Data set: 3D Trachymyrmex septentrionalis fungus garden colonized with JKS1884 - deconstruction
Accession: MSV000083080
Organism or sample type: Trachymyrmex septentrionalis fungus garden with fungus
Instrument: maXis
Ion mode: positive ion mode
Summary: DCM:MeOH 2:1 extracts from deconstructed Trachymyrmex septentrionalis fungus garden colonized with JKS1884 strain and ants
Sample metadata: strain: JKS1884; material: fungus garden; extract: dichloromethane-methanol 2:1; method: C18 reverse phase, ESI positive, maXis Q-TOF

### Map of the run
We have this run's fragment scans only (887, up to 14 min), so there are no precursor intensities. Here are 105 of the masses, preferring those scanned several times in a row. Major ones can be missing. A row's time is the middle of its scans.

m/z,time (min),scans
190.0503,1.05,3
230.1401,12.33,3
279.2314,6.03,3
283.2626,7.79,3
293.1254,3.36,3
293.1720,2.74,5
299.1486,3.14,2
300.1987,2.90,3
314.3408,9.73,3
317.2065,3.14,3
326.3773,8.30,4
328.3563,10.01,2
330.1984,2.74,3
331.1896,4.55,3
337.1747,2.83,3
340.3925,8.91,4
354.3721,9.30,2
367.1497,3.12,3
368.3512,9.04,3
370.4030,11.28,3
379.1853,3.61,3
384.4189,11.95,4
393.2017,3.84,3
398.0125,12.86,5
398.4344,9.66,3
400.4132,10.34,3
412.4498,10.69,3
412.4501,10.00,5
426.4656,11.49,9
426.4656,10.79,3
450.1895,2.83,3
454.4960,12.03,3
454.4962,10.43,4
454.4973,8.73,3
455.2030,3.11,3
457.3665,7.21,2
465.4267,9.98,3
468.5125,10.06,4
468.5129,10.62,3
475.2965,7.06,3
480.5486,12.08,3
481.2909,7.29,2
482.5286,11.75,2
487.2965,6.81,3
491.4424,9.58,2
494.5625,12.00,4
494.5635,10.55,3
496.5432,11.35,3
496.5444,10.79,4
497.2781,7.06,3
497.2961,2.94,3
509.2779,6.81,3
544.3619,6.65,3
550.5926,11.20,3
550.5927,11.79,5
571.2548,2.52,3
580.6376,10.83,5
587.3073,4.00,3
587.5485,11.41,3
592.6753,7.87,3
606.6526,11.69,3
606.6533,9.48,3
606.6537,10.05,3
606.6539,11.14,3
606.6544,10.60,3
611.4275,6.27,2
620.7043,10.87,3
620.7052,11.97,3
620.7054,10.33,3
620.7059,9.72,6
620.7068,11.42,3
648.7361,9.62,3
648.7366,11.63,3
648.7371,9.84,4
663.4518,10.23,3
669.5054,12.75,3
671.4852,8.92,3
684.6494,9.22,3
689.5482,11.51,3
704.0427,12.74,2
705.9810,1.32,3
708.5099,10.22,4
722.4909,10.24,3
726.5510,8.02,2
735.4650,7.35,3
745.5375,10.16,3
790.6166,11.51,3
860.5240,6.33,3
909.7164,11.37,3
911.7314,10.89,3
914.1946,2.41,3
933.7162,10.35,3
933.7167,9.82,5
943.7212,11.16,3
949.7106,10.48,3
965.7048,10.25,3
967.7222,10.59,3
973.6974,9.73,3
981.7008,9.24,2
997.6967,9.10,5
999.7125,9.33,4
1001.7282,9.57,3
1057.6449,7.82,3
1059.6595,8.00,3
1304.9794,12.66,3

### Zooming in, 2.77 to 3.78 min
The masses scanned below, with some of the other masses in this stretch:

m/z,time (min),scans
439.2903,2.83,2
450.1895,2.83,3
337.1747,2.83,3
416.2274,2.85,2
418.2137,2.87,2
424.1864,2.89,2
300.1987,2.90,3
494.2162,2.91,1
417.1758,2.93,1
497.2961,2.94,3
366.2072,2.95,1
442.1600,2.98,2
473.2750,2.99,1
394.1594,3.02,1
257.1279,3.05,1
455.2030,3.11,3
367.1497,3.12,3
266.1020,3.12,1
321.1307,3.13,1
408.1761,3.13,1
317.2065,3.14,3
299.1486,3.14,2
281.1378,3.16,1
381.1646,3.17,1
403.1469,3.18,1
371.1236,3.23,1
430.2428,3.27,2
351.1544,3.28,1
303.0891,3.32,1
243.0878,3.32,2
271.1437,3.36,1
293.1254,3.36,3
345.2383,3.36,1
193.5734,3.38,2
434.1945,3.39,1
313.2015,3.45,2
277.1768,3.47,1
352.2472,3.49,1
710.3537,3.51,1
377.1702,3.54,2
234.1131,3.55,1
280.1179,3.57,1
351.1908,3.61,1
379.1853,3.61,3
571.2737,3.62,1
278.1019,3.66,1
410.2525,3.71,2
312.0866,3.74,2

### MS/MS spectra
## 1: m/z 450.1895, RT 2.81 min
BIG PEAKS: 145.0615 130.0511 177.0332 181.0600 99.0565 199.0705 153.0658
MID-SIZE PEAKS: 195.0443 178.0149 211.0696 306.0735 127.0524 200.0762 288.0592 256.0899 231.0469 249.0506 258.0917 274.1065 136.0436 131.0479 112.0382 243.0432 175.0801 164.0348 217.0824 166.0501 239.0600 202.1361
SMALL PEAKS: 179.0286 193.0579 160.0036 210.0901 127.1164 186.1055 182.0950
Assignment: Ion C18H32N3O8S+, likely [M+H]+ of C18H31N3O8S; structure open. Likely class: Carboxylic acids and derivatives.

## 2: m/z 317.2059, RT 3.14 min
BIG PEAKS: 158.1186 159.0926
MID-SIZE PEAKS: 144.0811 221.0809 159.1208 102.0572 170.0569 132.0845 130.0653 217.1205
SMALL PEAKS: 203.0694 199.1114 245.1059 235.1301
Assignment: Peaks explained: 159.0926 C10H11N2+, 158.1186 C8H16NO2+. Ion C15H29N2O5+, likely [M+H]+ of C15H28N2O5; structure open. Likely class: Carboxylic acids and derivatives.

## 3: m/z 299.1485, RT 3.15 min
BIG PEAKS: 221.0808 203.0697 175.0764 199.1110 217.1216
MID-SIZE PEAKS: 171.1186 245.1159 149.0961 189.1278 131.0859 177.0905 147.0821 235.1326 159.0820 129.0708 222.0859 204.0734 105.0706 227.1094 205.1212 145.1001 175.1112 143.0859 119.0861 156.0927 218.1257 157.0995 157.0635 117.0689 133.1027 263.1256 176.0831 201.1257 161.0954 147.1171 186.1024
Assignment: Assigned ions: 221.0808 C12H13O4+, 217.1216 C14H17O2+, 203.0697 C12H11O3+, 199.1110 C14H15O+, 189.1278 C13H17O+, 149.0961 C10H13O+. [M+H]+, C15H22O6, CC(C)C1CCC2(O)COC(=O)C2C1C=C(CO)C(=O)O, Hydroheptilidic-acid [level 2]. Class: Prenol lipids.

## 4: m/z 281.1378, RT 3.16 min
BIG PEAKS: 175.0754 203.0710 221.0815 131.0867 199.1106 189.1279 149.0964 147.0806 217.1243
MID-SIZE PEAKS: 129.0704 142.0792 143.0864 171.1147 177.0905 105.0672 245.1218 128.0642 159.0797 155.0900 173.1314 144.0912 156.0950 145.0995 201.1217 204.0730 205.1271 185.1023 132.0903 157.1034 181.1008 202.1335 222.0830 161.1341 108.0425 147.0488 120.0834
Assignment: Appears at about the same time as scan 3, and together they fit one molecule, C15H22O6, as [M+H]+ there and [M+H-H2O]+ here. That would make the ion C15H21O5+.
Structure candidates for C15H20O5 [M+H]+, most likely first: 0.15 Koningic acid, CC(C)C1CCC2(CO2)C2C(=O)OCC(C(=O)O)=CC12; 0.12 CC(C)C1CCC2=C(C(=O)OC2)C1C=C(CO)C(=O)O; 0.73 none of these

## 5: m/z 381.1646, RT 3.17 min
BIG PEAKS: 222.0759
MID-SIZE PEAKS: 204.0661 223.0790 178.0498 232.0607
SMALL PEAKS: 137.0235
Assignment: Ion C18H25N2O7+, likely [M+H]+ of C18H24N2O7; structure open. Likely class: Carboxylic acids and derivatives.

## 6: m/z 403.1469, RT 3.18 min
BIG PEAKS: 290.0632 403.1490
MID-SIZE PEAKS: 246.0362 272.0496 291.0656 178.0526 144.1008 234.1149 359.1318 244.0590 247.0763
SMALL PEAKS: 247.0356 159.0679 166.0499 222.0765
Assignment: Elutes with scan 5, and together they fit one molecule, C18H24N2O7, as [M+H]+ there and [M+Na]+ here. From this scan alone: Ion formula probably C21H24FN2O3S+. A better scan would help confirm this.
Structure candidates for C21H23FN2O3S [M+H]+, most likely first: 0.32 O=C(C1Cc2ccccc2CN1S(=O)(=O)c1ccc(F)cc1)N1CCCCC1; 0.68 none of these

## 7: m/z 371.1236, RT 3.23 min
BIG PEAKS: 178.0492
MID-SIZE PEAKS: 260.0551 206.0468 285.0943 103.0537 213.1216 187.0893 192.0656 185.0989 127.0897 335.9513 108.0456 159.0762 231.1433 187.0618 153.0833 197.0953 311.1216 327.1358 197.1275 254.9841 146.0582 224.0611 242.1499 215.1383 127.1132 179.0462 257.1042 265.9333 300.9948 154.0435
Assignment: Ion formula probably C19H19N2O6+. A better scan would help confirm this.

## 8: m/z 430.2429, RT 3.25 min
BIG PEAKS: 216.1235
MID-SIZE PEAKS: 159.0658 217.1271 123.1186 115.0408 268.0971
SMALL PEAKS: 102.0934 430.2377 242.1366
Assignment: Ion formula probably C21H36NO8+. A better scan would help confirm this.

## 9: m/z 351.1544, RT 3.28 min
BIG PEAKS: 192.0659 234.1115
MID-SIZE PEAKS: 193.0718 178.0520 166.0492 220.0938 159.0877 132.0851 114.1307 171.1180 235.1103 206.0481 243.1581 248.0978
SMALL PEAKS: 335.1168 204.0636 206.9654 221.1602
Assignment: Ion C17H23N2O6+, likely [M+H]+ of C17H22N2O6; structure open.
Structure candidates for C17H22N2O6 [M+H]+, most likely first: 0.15 CC(C)CC(C(=O)NC(C)C(=O)O)N1Cc2c(O)cc(O)cc2C1=O (in silico); 0.85 none of these

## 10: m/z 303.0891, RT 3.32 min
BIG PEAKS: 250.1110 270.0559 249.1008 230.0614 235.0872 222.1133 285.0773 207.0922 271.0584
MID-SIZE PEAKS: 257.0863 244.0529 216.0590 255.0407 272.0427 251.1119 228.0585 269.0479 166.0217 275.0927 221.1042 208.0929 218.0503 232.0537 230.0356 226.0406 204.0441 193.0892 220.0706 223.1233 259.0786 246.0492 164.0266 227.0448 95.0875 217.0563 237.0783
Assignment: Neutral losses: C2H5NO2 to 228.0585, HPO3 to 223.1233. No formula scored well. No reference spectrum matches.

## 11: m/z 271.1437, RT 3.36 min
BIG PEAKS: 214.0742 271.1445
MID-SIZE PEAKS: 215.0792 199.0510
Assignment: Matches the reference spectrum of Quinolactacin A. Formula C16H18N2O2, ion [M+H]+, structure CCC(C)C1NC(=O)c2c1n(C)c1ccccc1c2=O.

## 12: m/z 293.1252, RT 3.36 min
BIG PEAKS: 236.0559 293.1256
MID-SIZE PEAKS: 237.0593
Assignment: Comes out with scan 11, and the two masses fit one molecule, C16H18N2O2, as [M+H]+ there and [M+Na]+ here. [M+Na]+ of C16H18N2O2, probably Quinolactacin A, CCC(C)C1N=C(O)c2c1n(C)c1ccccc1c2=O.
Structure candidates for C16H18N2O2 [M+Na]+, most likely first: 0.74 Quinolactacin A, CCC(C)C1N=C(O)c2c1n(C)c1ccccc1c2=O; 0.04 Quinolactacin E, CC(C)CC1NC(=O)c2c1n(C)c1ccccc1c2=O; 0.22 none of these

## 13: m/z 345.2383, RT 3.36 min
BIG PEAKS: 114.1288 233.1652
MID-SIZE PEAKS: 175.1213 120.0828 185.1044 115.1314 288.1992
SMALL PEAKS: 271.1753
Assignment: Fragments with one fitting formula: 114.1288 C7H16N+. Candidate ion formulas, none certain: C17H33N2O5+, score 0.24. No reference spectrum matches.

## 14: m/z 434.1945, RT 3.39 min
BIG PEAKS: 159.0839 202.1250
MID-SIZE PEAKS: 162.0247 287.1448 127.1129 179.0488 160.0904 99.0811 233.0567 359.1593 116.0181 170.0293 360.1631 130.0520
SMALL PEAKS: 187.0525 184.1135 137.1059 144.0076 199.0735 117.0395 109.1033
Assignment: Ion C18H32N3O7S+, likely [M+H]+ of C18H31N3O7S; structure open. Likely class: Carboxylic acids and derivatives.
Structure candidates for C18H31N3O7S [M+H]+, most likely first: 0.20 CCCCCC(=O)CCSCC(NC(=O)CCC(N)C(=O)O)C(=O)NCC(=O)O (in silico); 0.80 none of these

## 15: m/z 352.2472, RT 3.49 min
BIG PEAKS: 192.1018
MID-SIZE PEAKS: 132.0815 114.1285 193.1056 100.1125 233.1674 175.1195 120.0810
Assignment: Ion formula probably C20H34NO4+. A better scan would help confirm this.

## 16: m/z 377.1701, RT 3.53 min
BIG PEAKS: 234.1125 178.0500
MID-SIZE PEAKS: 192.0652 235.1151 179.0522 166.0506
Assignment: Ion C19H25N2O6+, likely [M+H]+ of C19H24N2O6; structure open. Likely class: Carboxylic acids and derivatives.
Structure candidates for C19H24N2O6 [M+H]+, most likely first: 0.18 CC(C)CC(C(=O)N1CCCC1C(=O)O)N1Cc2c(O)cc(O)cc2C1=O (in silico); 0.82 none of these

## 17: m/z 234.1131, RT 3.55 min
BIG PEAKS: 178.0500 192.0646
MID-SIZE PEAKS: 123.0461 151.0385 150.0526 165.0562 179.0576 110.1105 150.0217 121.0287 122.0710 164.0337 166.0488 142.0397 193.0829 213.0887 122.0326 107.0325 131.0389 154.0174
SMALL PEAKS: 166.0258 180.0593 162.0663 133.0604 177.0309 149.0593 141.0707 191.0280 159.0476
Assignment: The ion is C13H16NO3+. A better scan would help confirm this.

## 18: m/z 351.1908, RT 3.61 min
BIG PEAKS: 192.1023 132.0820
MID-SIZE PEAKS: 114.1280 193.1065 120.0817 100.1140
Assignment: Fragment formulas: 192.1023 C11H14NO2+, 114.1280 C7H16N+. Ion C18H27N2O5+, likely [M+H]+ of C18H26N2O5; structure open. Likely class: Carboxylic acids and derivatives.
Structure candidates for C18H26N2O5 [M+H]+, most likely first: 0.37 CC(C)CC(NC(=O)C(Cc1ccccc1)NCCC(=O)O)C(=O)O; 0.63 none of these

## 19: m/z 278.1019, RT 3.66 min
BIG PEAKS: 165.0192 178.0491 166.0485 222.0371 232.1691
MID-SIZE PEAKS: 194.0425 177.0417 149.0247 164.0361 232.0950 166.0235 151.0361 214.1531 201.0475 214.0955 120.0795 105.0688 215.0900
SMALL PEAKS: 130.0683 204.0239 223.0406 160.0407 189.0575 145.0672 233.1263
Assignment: Ion formula probably C14H16NO5+. A better scan would help confirm this.

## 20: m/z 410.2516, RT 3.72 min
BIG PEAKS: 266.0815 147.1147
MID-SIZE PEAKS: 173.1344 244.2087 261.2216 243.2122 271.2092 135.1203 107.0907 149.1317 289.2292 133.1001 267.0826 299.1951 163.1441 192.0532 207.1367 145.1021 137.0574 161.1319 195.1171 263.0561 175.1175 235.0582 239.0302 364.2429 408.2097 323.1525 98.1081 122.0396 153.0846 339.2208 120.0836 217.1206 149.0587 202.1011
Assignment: Ion formula probably C22H36NO6+. A better scan would help confirm this. Much of the strong signal is not assigned to this ion.

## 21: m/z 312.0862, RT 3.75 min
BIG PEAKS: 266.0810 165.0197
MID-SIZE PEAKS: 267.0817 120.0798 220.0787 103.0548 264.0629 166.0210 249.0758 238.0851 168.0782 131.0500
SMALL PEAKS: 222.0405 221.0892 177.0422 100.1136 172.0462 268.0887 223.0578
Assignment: Neutral losses: CH2O2 to 266.0810. Ion formula probably C17H14NO5+. A better scan would help confirm this.

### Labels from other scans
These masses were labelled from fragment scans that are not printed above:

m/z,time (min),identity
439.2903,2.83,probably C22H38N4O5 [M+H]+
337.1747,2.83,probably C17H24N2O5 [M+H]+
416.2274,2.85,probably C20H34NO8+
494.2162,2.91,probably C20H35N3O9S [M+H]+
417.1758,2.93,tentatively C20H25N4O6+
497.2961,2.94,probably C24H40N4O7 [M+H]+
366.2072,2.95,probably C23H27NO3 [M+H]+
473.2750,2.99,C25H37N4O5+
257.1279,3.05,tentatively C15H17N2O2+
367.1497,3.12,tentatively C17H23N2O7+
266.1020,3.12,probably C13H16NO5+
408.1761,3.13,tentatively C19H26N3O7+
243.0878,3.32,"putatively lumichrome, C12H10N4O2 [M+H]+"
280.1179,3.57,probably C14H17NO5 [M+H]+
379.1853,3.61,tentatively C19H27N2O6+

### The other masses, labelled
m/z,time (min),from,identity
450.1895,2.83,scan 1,probably C18H31N3O8S [M+H]+
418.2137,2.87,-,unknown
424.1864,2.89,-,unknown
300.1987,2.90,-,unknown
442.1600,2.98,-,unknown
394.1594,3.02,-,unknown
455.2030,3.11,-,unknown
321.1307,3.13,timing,probably [M+Na]+ of the molecule that gives 299.1486 (putatively Hydroheptilidic-acid)
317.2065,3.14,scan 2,probably C15H28N2O5 [M+H]+
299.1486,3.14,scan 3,"putatively Hydroheptilidic-acid, C15H22O6 [M+H]+"
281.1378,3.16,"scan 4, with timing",probably [M+H-H2O]+ of the molecule that gives 299.1486 (putatively Hydroheptilidic-acid)
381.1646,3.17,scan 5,probably C18H24N2O7 [M+H]+
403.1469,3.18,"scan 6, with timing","tentatively C21H24FN2O3S+, though it may just be [M+Na]+ of the molecule that gives 381.1646 (C18H24N2O7)"
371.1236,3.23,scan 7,tentatively C19H19N2O6+
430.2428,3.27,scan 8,tentatively C21H36NO8+
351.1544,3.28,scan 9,probably C17H22N2O6 [M+H]+
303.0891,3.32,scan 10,unknown
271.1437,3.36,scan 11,"putatively Quinolactacin A, C16H18N2O2 [M+H]+"
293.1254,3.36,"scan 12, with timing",probably [M+Na]+ of the molecule that gives 271.1437 (putatively Quinolactacin A)
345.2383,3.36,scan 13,unknown
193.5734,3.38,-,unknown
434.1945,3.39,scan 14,probably C18H31N3O7S [M+H]+
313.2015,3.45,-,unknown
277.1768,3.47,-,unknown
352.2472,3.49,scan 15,tentatively C20H34NO4+
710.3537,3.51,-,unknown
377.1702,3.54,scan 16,probably C19H24N2O6 [M+H]+
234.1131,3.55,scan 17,probably C13H16NO3+
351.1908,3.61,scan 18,probably C18H26N2O5 [M+H]+
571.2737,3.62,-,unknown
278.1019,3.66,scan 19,tentatively C14H16NO5+
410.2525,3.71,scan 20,tentatively C22H36NO6+ (the spectrum may be mixed)
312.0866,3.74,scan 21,tentatively C17H14NO5+

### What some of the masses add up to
- At 3.14 min, 3 masses probably come from one molecule, putatively Hydroheptilidic-acid (C15H22O6): 299.1486 [M+H]+, 321.1307 [M+Na]+ and 281.1378 [M+H-H2O]+.
- At 3.36 min, 2 masses probably come from one molecule, putatively Quinolactacin A (C16H18N2O2): 271.1437 [M+H]+ and 293.1254 [M+Na]+.